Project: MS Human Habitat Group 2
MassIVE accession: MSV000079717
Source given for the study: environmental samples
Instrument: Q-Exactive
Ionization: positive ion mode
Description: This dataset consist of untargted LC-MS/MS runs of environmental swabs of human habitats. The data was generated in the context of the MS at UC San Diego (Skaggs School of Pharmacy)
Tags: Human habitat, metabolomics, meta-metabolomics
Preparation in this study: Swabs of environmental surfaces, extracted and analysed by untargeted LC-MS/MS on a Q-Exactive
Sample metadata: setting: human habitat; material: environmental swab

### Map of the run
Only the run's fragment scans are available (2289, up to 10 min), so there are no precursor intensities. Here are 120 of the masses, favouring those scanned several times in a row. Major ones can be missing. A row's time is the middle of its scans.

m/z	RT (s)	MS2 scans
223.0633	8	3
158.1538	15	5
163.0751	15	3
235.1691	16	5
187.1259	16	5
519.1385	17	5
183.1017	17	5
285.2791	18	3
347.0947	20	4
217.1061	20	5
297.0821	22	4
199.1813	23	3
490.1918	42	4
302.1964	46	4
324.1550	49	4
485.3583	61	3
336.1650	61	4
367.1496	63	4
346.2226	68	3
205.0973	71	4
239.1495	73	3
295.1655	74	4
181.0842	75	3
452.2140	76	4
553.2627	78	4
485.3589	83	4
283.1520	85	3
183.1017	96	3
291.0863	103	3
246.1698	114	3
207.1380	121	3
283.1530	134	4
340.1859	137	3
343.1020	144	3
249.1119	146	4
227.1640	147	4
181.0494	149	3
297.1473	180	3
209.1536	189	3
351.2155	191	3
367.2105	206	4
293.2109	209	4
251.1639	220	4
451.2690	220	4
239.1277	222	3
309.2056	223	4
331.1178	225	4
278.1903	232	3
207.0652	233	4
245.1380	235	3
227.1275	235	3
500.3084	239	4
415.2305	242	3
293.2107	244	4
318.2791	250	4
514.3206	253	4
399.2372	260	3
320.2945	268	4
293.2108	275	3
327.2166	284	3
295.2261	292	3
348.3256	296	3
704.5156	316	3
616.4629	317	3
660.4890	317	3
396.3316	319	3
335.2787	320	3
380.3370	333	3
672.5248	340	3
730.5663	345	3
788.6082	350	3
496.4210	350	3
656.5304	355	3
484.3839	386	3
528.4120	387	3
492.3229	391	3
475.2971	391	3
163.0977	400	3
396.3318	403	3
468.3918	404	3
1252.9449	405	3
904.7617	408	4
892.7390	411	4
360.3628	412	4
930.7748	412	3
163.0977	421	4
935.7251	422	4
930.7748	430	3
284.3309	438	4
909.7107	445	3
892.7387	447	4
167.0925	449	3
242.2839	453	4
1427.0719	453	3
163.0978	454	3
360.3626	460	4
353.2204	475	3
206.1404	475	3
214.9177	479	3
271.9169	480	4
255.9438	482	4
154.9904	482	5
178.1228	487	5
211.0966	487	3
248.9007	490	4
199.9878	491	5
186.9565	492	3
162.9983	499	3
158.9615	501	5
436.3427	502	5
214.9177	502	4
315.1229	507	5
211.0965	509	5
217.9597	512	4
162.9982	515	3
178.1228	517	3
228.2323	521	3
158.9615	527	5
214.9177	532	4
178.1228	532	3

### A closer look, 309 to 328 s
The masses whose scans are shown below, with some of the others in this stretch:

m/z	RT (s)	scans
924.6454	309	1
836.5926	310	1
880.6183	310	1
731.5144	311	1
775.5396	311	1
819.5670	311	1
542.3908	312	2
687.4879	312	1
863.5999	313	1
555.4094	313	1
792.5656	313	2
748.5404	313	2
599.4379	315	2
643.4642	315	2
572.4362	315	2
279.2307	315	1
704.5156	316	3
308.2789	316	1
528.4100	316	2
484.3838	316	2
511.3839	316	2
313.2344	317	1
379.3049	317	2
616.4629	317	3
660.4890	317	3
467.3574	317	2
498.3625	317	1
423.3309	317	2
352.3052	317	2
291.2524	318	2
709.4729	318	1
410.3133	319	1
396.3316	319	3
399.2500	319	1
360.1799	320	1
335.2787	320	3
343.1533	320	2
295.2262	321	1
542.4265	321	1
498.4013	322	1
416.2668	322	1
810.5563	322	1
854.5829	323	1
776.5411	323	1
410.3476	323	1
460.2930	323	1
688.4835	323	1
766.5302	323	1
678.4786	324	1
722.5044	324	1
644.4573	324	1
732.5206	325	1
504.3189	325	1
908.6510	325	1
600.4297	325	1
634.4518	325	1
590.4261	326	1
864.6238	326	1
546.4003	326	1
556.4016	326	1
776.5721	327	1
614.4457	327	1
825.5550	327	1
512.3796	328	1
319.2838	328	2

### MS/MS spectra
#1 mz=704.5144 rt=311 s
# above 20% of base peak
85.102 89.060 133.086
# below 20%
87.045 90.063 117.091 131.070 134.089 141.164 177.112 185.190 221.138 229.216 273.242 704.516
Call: Tentatively CCCCCCCCCCOCCOCCOCCOCCOCCOCCOCCOCCOCCOCCOCCOCCO or a related isomer (C34H70O13, [M+NH4]+). Class: Organooxygen compounds.

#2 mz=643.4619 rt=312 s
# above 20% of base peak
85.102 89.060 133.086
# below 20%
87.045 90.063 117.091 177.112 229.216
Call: Composition C32H67O12+; not identified further. Class: Organooxygen compounds.

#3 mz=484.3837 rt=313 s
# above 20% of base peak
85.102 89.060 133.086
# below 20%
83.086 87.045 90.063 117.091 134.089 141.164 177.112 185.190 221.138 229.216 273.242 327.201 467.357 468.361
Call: Mass differences fit NH3 to 467.357. Tentatively CCCCCCCCCCOCCOCCOCCOCCOCCOCCOCCO or a related isomer (C24H50O8, [M+NH4]+). Class: Organooxygen compounds.
Possible structures for C24H50O8 [M+NH4]+ (probability):
CCCCCCCCCCOCCOCCOCCOCCOCCOCCOCCO (40%)
not listed (60%)

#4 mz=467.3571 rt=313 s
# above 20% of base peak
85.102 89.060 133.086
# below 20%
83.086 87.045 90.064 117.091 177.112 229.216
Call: Appears at about the same time as scan 3, and the two masses fit one molecule, C24H50O8, as [M+NH4]+ there and [M+H]+ here. That would make the ion C24H51O8+.

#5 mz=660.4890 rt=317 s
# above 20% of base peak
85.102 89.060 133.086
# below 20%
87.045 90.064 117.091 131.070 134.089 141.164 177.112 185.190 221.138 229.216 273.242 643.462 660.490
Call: Tentatively CCCCCCCCCCOCCOCCOCCOCCOCCOCCOCCOCCOCCOCCOCCO or a related isomer (C32H66O12, [M+NH4]+). Class: Organooxygen compounds.

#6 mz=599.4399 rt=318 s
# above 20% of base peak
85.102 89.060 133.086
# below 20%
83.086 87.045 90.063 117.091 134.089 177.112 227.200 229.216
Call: Small ions: 117.091 C6H13O2+, 89.060 C4H9O2+, 87.045 C4H7O2+, 85.102 C6H13+. Possible markers: 89.060 (polyethylene glycol unit).

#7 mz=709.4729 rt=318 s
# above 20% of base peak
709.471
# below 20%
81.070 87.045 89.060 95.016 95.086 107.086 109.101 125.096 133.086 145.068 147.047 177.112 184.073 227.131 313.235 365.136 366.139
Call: Comes out with scan 1, and the two masses fit one molecule, C34H70O13, as [M+NH4]+ there and [M+Na]+ here. The ion is then C34H70NaO13+.

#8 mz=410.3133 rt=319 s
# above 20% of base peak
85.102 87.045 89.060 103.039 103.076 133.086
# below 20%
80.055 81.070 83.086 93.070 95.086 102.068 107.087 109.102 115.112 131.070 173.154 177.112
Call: Tentatively 2-[2-[2-[2-(2-decoxyethoxy)ethoxy]ethoxy]ethoxy]acetic acid, CCCCCCCCCCOCCOCCOCCOCCOCC(=O)O or a related isomer (C20H40O7, [M+NH4]+). Class: Carboxylic acids and derivatives.

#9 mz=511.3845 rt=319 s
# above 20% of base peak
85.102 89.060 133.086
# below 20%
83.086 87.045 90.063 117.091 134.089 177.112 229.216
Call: Tentative composition C26H55O9+.
Possible structures for C26H54O9 [M+H]+ (probability):
CCCCCCCCCCOCCOCCOCCOCCOCCOCCOCCOCCO (32%)
CC(C)CCCCCCCOCCOCCOCCOCCOCCOCCOCCOCCO (3%)
not listed (65%)

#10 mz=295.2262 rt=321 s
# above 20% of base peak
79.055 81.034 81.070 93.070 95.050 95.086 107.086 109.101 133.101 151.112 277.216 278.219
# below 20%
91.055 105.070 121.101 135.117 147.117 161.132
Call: Mass differences fit H2O to 277.216. A weak lead: FA 18:3;O, C18H30O3, [M+H]+.

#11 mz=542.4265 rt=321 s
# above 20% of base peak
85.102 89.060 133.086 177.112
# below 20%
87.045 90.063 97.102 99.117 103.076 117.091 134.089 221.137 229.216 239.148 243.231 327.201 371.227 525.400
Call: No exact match. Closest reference: Polidocanol, CCCCCCCCCCCCOCCOCCOCCOCCOCCOCCOCCOCCOCCO ([M+NH4]+ 600.4681), shifted by -58.0419 (-C3H6O). (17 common, 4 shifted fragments) That gives C27H56O9 ([M+NH4]+). The link is tentative.

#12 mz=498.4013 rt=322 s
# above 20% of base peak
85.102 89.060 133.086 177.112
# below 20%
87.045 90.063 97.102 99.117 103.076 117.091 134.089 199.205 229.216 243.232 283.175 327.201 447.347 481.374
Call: Tentatively CCCCCCCCCCCOCCOCCOCCOCCOCCOCCOCCO or a related isomer (C25H52O8, [M+NH4]+). Class: Organooxygen compounds.

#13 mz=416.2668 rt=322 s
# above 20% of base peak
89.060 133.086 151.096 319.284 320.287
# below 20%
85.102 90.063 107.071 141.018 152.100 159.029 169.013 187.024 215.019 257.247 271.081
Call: Likely 2-[2-(2-dodecoxyethoxy)ethoxy]ethyl hydrogen sulfate, CCCCCCCCCCCCOCCOCCOCCOS(=O)(=O)O or a close isomer (C18H38O7S, [M+NH4]+). Class: Organic sulfuric acids and derivatives.

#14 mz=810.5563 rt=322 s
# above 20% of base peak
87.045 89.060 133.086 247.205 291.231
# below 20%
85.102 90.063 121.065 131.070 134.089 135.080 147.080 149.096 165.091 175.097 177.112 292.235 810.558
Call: Tentatively CCCCCCCCCc1ccc(OCCOCCOCCOCCOCCOCCOCCOCCOCCOCCOCCOCCOCCO)cc1 or a related isomer (C41H76O14, [M+NH4]+). Class: Phenol ethers.
Possible structures for C41H76O14 [M+NH4]+ (probability):
CCCCCCCCCc1ccc(OCCOCCOCCOCCOCCOCCOCCOCCOCCOCCOCCOCCOCCO)cc1 (23%)
CCCCCCC(C)(C)c1ccc(OCCOCCOCCOCCOCCOCCOCCOCCOCCOCCOCCOCCOCCO)cc1 (5%)
CCC(C)CCC(CC)c1ccc(OCCOCCOCCOCCOCCOCCOCCOCCOCCOCCOCCOCCOCCO)cc1 (5%)
CCCCCC(C)(CC)c1ccc(OCCOCCOCCOCCOCCOCCOCCOCCOCCOCCOCCOCCOCCO)cc1 (3%)
not listed (64%)

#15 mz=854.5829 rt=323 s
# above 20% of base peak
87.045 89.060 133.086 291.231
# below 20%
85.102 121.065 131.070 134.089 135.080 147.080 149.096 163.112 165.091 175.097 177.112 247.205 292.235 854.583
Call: Tentatively CCCCCCCCCc1ccc(OCCOCCOCCOCCOCCOCCOCCOCCOCCOCCOCCOCCOCCOCCO)cc1 or a related isomer (C43H80O15, [M+NH4]+). Class: Phenol ethers.
Possible structures for C43H80O15 [M+NH4]+ (probability):
CCCCCCCCCc1ccc(OCCOCCOCCOCCOCCOCCOCCOCCOCCOCCOCCOCCOCCOCCO)cc1 (33%)
CCC(C)CCC(CC)c1ccc(OCCOCCOCCOCCOCCOCCOCCOCCOCCOCCOCCOCCOCCOCCO)cc1 (6%)
CCCCCCC(C)(C)c1ccc(OCCOCCOCCOCCOCCOCCOCCOCCOCCOCCOCCOCCOCCOCCO)cc1 (4%)
not listed (57%)

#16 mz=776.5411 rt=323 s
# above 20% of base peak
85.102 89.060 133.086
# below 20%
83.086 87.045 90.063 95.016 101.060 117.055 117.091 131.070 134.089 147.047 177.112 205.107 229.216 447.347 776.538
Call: Small ions: 117.091 C6H13O2+, 89.060 C4H9O2+, 87.045 C4H7O2+, 85.102 C6H13+. Possible markers: 89.060 (polyethylene glycol unit).

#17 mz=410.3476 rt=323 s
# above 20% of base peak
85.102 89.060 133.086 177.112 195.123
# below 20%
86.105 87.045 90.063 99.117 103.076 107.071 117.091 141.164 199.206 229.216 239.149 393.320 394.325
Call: Likely formula C21H44O6 ([M+NH4]+, ion C21H48NO6+). Class: Organooxygen compounds.
Possible structures for C21H44O6 [M+NH4]+ (probability):
2-[2-[2-[2-(2-undecoxyethoxy)ethoxy]ethoxy]ethoxy]ethanol, CCCCCCCCCCCOCCOCCOCCOCCOCCO (11%)
CCCCCCCCCCOCC(C)OCCOCCOCCOCCO (in silico) (6%)
CCCCCCCCCCOCCCOCCOCCOCCOCCO (in silico) (5%)
not listed (78%)

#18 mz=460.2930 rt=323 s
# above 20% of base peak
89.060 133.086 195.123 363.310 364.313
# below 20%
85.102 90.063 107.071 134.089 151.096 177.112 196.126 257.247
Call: Likely CCCCCCCCCCCCOCCOCCOCCOCCOS(=O)(=O)O or a close isomer (C20H42O8S, [M+NH4]+). Class: Organic sulfuric acids and derivatives.

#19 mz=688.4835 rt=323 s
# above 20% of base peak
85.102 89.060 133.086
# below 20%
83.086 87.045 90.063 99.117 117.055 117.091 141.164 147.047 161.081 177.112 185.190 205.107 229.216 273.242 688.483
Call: Likely formula C33H66O13 ([M+NH4]+, ion C33H70NO13+).
Possible structures for C33H66O13 [M+NH4]+ (probability):
CCCCCCCCCCOCCOCCOCCOCCOCCOCCOCCOCCOCCOCCOCCC(=O)O (34%)
CCCCCCCCCCOCCOCCOCCOCCOCCOCCOCCOCCOCCOCCOCC(=O)OC (13%)
not listed (53%)

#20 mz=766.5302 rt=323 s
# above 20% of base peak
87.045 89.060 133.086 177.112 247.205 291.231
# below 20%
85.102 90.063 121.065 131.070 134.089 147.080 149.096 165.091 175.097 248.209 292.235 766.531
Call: Tentatively CCCCCCCCCc1ccc(OCCOCCOCCOCCOCCOCCOCCOCCOCCOCCOCCOCCO)cc1 or a related isomer (C39H72O13, [M+NH4]+).
Possible structures for C39H72O13 [M+NH4]+ (probability):
CCCCCCCCCc1ccc(OCCOCCOCCOCCOCCOCCOCCOCCOCCOCCOCCOCCO)cc1 (33%)
CCCCCCC(C)(C)c1ccc(OCCOCCOCCOCCOCCOCCOCCOCCOCCOCCOCCOCCO)cc1 (4%)
not listed (63%)

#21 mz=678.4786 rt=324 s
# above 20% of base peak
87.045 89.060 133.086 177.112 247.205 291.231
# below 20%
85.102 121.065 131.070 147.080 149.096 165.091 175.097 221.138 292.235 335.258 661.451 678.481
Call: Tentatively CCCCCCCCCc1ccc(OCCOCCOCCOCCOCCOCCOCCOCCOCCOCCO)cc1 or a related isomer (C35H64O11, [M+NH4]+). Class: Phenol ethers.
Possible structures for C35H64O11 [M+NH4]+ (probability):
CCCCCCCCCc1ccc(OCCOCCOCCOCCOCCOCCOCCOCCOCCOCCO)cc1 (18%)
CCCCCCC(C)(C)c1ccc(OCCOCCOCCOCCOCCOCCOCCOCCOCCOCCO)cc1 (14%)
CC(C)CC(C)CC(C)c1ccc(OCCOCCOCCOCCOCCOCCOCCOCCOCCOCCO)cc1 (6%)
not listed (62%)

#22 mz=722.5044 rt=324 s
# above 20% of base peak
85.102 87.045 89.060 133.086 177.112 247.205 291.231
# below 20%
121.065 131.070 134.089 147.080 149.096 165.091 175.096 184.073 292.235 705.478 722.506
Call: Tentatively CCCCCCCCCc1ccc(OCCOCCOCCOCCOCCOCCOCCOCCOCCOCCOCCO)cc1 or a related isomer (C37H68O12, [M+NH4]+). Class: Phenol ethers.
Possible structures for C37H68O12 [M+NH4]+ (probability):
CCCCCCCCCc1ccc(OCCOCCOCCOCCOCCOCCOCCOCCOCCOCCOCCO)cc1 (37%)
CCCCCCC(C)(C)c1ccc(OCCOCCOCCOCCOCCOCCOCCOCCOCCOCCOCCO)cc1 (11%)
CCC(C)CCC(CC)c1ccc(OCCOCCOCCOCCOCCOCCOCCOCCOCCOCCOCCO)cc1 (6%)
not listed (46%)

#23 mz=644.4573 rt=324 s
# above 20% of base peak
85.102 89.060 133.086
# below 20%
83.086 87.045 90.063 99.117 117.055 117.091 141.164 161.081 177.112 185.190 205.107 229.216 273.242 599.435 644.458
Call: Likely formula C31H62O12 ([M+NH4]+, ion C31H66NO12+). Class: Carboxylic acids and derivatives.
Possible structures for C31H62O12 [M+NH4]+ (probability):
CCCCCCCCCCOCCOCCOCCOCCOCCOCCOCCOCCOCCOCCC(=O)O (25%)
CCCCCCCCCCOCCOCCOCCOCCOCCOCCOCCOCCOCCOCCOC=O (in silico) (4%)
not listed (71%)

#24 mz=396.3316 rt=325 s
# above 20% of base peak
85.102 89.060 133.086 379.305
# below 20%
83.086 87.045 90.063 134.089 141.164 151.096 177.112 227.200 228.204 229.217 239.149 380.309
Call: Mass differences fit NH3 to 379.305. Tentatively 2-[2-[2-[2-(2-decoxyethoxy)ethoxy]ethoxy]ethoxy]ethanol, CCCCCCCCCCOCCOCCOCCOCCOCCO or a related isomer (C20H42O6, [M+NH4]+). Class: Organooxygen compounds.
Possible structures for C20H42O6 [M+NH4]+ (probability):
2-[2-[2-[2-(2-decoxyethoxy)ethoxy]ethoxy]ethoxy]ethanol, CCCCCCCCCCOCCOCCOCCOCCOCCO (39%)
CCCCC(C)CCCCOCCOCCOCCOCCOCCO (6%)
CCCCCCC(C)CCOCCOCCOCCOCCOCCO (5%)
CC(C)CCCCCCCOCCOCCOCCOCCOCCO (4%)
CCCCCC(C)CCCOCCOCCOCCOCCOCCO (4%)
not listed (42%)

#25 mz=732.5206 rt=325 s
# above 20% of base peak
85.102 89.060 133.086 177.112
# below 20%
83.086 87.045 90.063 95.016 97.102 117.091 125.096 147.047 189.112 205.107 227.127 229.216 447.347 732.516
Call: Small ions: 117.091 C6H13O2+, 97.102 C7H13+, 89.060 C4H9O2+, 87.045 C4H7O2+, 85.102 C6H13+. Possible markers: 89.060 (polyethylene glycol unit).

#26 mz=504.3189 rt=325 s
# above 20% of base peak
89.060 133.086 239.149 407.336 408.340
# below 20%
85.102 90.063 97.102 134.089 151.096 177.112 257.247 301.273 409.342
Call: Likely C12-alkyl-5-ethoxy-sulfate, CCCCCCCCCCCCOCCOCCOCCOCCOCCOS(=O)(=O)O or a close isomer (C22H46O9S, [M+NH4]+). Class: Organic sulfuric acids and derivatives.

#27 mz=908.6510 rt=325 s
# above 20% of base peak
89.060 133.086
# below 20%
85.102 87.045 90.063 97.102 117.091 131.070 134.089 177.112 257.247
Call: Likely formula C44H90O17 ([M+NH4]+, ion C44H94NO17+). Class: Organooxygen compounds.

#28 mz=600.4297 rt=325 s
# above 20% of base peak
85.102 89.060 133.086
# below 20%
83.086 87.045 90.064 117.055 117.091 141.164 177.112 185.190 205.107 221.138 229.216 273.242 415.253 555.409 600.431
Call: Small ions: 117.091 C6H13O2+, 89.060 C4H9O2+, 87.045 C4H7O2+, 85.102 C6H13+. Possible markers: 89.060 (polyethylene glycol unit).

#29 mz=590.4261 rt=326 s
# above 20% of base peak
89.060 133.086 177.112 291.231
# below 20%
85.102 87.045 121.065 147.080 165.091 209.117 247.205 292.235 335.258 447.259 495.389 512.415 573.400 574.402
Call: Mass differences fit NH3 to 573.400. Tentatively CCCCCCCCCc1ccc(OCCOCCOCCOCCOCCOCCOCCOCCO)cc1 or a related isomer (C31H56O9, [M+NH4]+). Class: Phenol ethers.
Possible structures for C31H56O9 [M+NH4]+ (probability):
CCCCCCCCCc1ccc(OCCOCCOCCOCCOCCOCCOCCOCCO)cc1 (34%)
CCCCCCCCCc1ccccc1OCCOCCOCCOCCOCCOCCOCCOCCO (7%)
CCCCCCC(C)(C)c1ccc(OCCOCCOCCOCCOCCOCCOCCOCCO)cc1 (4%)
not listed (55%)

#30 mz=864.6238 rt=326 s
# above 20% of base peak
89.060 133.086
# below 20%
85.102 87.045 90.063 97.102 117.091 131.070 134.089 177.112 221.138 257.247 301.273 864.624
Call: Likely formula C42H86O16 ([M+NH4]+, ion C42H90NO16+). Class: Organooxygen compounds.

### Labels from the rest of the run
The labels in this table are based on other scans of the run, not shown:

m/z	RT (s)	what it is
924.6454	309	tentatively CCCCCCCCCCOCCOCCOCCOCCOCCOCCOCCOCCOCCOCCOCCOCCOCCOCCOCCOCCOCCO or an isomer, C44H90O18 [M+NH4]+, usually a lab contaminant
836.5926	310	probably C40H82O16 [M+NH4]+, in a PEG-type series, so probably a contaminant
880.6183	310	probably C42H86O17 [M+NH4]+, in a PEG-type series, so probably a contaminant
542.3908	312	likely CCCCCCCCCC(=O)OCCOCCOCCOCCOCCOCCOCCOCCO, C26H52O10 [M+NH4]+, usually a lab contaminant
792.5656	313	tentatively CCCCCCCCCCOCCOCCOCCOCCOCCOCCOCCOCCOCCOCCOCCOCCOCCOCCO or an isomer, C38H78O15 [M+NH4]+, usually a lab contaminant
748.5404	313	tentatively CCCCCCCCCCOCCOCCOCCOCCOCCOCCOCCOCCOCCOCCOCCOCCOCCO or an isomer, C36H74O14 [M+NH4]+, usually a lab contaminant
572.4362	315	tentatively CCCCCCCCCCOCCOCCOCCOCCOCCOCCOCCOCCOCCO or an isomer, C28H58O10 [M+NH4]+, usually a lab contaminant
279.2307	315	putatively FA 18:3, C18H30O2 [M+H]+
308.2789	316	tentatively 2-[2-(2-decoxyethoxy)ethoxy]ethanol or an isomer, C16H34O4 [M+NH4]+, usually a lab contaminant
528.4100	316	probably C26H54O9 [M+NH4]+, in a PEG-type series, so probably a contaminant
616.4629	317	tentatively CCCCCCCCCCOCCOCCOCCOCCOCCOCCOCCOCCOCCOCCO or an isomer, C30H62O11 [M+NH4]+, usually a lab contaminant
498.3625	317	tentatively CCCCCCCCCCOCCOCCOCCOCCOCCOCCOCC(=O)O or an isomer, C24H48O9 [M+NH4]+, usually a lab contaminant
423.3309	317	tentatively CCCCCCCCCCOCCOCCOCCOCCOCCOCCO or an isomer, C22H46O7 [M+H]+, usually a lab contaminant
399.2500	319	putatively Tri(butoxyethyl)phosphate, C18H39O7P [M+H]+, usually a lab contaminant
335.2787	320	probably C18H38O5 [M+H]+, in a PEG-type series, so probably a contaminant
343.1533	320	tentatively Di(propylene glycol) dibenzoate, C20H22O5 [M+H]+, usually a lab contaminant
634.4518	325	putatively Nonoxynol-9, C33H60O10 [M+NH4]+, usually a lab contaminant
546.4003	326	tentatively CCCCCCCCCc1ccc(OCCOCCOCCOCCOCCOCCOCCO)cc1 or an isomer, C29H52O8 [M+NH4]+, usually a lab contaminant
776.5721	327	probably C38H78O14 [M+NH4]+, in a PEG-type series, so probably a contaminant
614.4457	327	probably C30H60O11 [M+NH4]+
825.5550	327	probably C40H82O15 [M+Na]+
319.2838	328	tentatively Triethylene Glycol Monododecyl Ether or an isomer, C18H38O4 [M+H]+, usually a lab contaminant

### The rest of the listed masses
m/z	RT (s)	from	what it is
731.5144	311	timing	probably [M+H]+ of the molecule that gives 748.5404 (C36H74O14), usually a lab contaminant
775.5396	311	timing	probably [M+H]+ of the molecule that gives 792.5656 (C38H78O15), usually a lab contaminant
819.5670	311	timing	probably [M+H]+ of the molecule that gives 836.5926 (C40H82O16), in a PEG-type series, so probably a contaminant
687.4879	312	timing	probably [M+H]+ of the molecule that gives 704.5156 (C34H70O13), usually a lab contaminant
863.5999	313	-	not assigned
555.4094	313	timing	probably [M+H]+ of the molecule that gives 572.4362 (tentatively CCCCCCCCCCOCCOCCOCCOCCOCCOCCOCCOCCOCCO or an isomer), usually a lab contaminant
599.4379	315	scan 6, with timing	probably [M+H]+ of the molecule that gives 616.4629 (tentatively CCCCCCCCCCOCCOCCOCCOCCOCCOCCOCCOCCOCCOCCO or an isomer), usually a lab contaminant
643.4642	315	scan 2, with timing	probably [M+H]+ of the molecule that gives 660.4890 (tentatively CCCCCCCCCCOCCOCCOCCOCCOCCOCCOCCOCCOCCOCCOCCO or an isomer), usually a lab contaminant
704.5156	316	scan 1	tentatively CCCCCCCCCCOCCOCCOCCOCCOCCOCCOCCOCCOCCOCCOCCOCCO or an isomer, C34H70O13 [M+NH4]+, usually a lab contaminant
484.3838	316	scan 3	tentatively CCCCCCCCCCOCCOCCOCCOCCOCCOCCOCCO or an isomer, C24H50O8 [M+NH4]+, usually a lab contaminant
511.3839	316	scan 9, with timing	probably [M+H]+ of the molecule that gives 528.4100 (C26H54O9), in a PEG-type series, so probably a contaminant
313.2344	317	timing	probably [M+Na]+ of the molecule that gives 308.2789 (tentatively 2-[2-(2-decoxyethoxy)ethoxy]ethanol or an isomer), usually a lab contaminant
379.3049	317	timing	probably [M+H]+ of the molecule that gives 396.3316 (C20H42O6), usually a lab contaminant
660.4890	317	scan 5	tentatively CCCCCCCCCCOCCOCCOCCOCCOCCOCCOCCOCCOCCOCCOCCO or an isomer, C32H66O12 [M+NH4]+, usually a lab contaminant
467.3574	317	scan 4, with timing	probably [M+H]+ of the molecule that gives 484.3838 (tentatively CCCCCCCCCCOCCOCCOCCOCCOCCOCCOCCO or an isomer), usually a lab contaminant
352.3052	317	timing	probably [M+NH4]+ of the molecule that gives 335.2787 (C18H38O5), in a PEG-type series, so probably a contaminant
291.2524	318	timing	probably [M+H]+ of the molecule that gives 308.2789 (tentatively 2-[2-(2-decoxyethoxy)ethoxy]ethanol or an isomer), usually a lab contaminant
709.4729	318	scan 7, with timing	probably [M+Na]+ of the molecule that gives 704.5156 (C34H70O13), usually a lab contaminant
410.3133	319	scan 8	tentatively 2-[2-[2-[2-(2-decoxyethoxy)ethoxy]ethoxy]ethoxy]acetic acid or an isomer, C20H40O7 [M+NH4]+, usually a lab contaminant
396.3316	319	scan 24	tentatively 2-[2-[2-[2-(2-decoxyethoxy)ethoxy]ethoxy]ethoxy]ethanol or an isomer, C20H42O6 [M+NH4]+, usually a lab contaminant
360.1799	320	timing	probably [M+NH4]+ of the molecule that gives 343.1533 (tentatively Di(propylene glycol) dibenzoate), usually a lab contaminant
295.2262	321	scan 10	tentatively FA 18:3;O, C18H30O3 [M+H]+
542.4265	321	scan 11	probably C27H56O9 [M+NH4]+
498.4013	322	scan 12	tentatively CCCCCCCCCCCOCCOCCOCCOCCOCCOCCOCCO or an isomer, C25H52O8 [M+NH4]+, usually a lab contaminant
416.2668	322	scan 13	likely 2-[2-(2-dodecoxyethoxy)ethoxy]ethyl hydrogen sulfate or an isomer, C18H38O7S [M+NH4]+, usually a lab contaminant
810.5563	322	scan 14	tentatively CCCCCCCCCc1ccc(OCCOCCOCCOCCOCCOCCOCCOCCOCCOCCOCCOCCOCCO)cc1 or an isomer, C41H76O14 [M+NH4]+, usually a lab contaminant
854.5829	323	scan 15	tentatively CCCCCCCCCc1ccc(OCCOCCOCCOCCOCCOCCOCCOCCOCCOCCOCCOCCOCCOCCO)cc1 or an isomer, C43H80O15 [M+NH4]+, usually a lab contaminant
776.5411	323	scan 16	not assigned
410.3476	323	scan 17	probably C21H44O6 [M+NH4]+
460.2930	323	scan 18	likely CCCCCCCCCCCCOCCOCCOCCOCCOS(=O)(=O)O or an isomer, C20H42O8S [M+NH4]+, usually a lab contaminant
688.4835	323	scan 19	probably C33H66O13 [M+NH4]+
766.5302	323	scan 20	tentatively CCCCCCCCCc1ccc(OCCOCCOCCOCCOCCOCCOCCOCCOCCOCCOCCOCCO)cc1 or an isomer, C39H72O13 [M+NH4]+, usually a lab contaminant
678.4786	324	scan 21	tentatively CCCCCCCCCc1ccc(OCCOCCOCCOCCOCCOCCOCCOCCOCCOCCO)cc1 or an isomer, C35H64O11 [M+NH4]+, usually a lab contaminant
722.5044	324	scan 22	tentatively CCCCCCCCCc1ccc(OCCOCCOCCOCCOCCOCCOCCOCCOCCOCCOCCO)cc1 or an isomer, C37H68O12 [M+NH4]+, usually a lab contaminant
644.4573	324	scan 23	probably C31H62O12 [M+NH4]+
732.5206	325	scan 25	not assigned
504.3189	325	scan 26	likely C12-alkyl-5-ethoxy-sulfate or an isomer, C22H46O9S [M+NH4]+, usually a lab contaminant
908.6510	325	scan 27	probably C44H90O17 [M+NH4]+, in a PEG-type series, so probably a contaminant
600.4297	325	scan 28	not assigned
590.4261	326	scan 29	tentatively CCCCCCCCCc1ccc(OCCOCCOCCOCCOCCOCCOCCOCCO)cc1 or an isomer, C31H56O9 [M+NH4]+, usually a lab contaminant
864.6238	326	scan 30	probably C42H86O16 [M+NH4]+, in a PEG-type series, so probably a contaminant
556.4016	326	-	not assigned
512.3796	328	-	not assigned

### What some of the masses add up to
- At 310 s, 2 masses probably come from one molecule, C40H82O16, in a PEG-type series, so probably a contaminant: 836.5926 [M+NH4]+ and 819.5670 [M+H]+.
- At 313 s, 2 masses probably come from one molecule, tentatively CCCCCCCCCCOCCOCCOCCOCCOCCOCCOCCOCCOCCOCCOCCOCCOCCOCCO or an isomer (C38H78O15), usually a lab contaminant: 792.5656 [M+NH4]+ and 775.5396 [M+H]+.
- At 313 s, 2 masses probably come from one molecule, tentatively CCCCCCCCCCOCCOCCOCCOCCOCCOCCOCCOCCOCCOCCOCCOCCOCCO or an isomer (C36H74O14), usually a lab contaminant: 748.5404 [M+NH4]+ and 731.5144 [M+H]+.
- At 315 s, 2 masses probably come from one molecule, tentatively CCCCCCCCCCOCCOCCOCCOCCOCCOCCOCCOCCOCCO or an isomer (C28H58O10), usually a lab contaminant: 572.4362 [M+NH4]+ and 555.4094 [M+H]+.
- At 316 s, 3 masses probably come from one molecule, tentatively CCCCCCCCCCOCCOCCOCCOCCOCCOCCOCCOCCOCCOCCOCCOCCO or an isomer (C34H70O13), usually a lab contaminant: 704.5156 [M+NH4]+, 687.4879 [M+H]+ and 709.4729 [M+Na]+.
- At 316 s, 3 masses probably come from one molecule, tentatively 2-[2-(2-decoxyethoxy)ethoxy]ethanol or an isomer (C16H34O4), usually a lab contaminant: 308.2789 [M+NH4]+, 291.2524 [M+H]+ and 313.2344 [M+Na]+.
- At 316 s, 2 masses probably come from one molecule, C26H54O9, in a PEG-type series, so probably a contaminant: 528.4100 [M+NH4]+ and 511.3839 [M+H]+.
- At 316 s, 2 masses probably come from one molecule, tentatively CCCCCCCCCCOCCOCCOCCOCCOCCOCCOCCO or an isomer (C24H50O8), usually a lab contaminant: 484.3838 [M+NH4]+ and 467.3574 [M+H]+.
- At 317 s, 2 masses probably come from one molecule, tentatively CCCCCCCCCCOCCOCCOCCOCCOCCOCCOCCOCCOCCOCCO or an isomer (C30H62O11), usually a lab contaminant: 616.4629 [M+NH4]+ and 599.4379 [M+H]+.
- At 317 s, 2 masses probably come from one molecule, tentatively CCCCCCCCCCOCCOCCOCCOCCOCCOCCOCCOCCOCCOCCOCCO or an isomer (C32H66O12), usually a lab contaminant: 660.4890 [M+NH4]+ and 643.4642 [M+H]+.
- At 319 s, 2 masses probably come from one molecule, tentatively 2-[2-[2-[2-(2-decoxyethoxy)ethoxy]ethoxy]ethoxy]ethanol or an isomer (C20H42O6), usually a lab contaminant: 396.3316 [M+NH4]+ and 379.3049 [M+H]+.
- At 320 s, 2 masses probably come from one molecule, C18H38O5, in a PEG-type series, so probably a contaminant: 335.2787 [M+H]+ and 352.3052 [M+NH4]+.
- At 320 s, 2 masses probably come from one molecule, tentatively Di(propylene glycol) dibenzoate (C20H22O5), usually a lab contaminant: 343.1533 [M+H]+ and 360.1799 [M+NH4]+.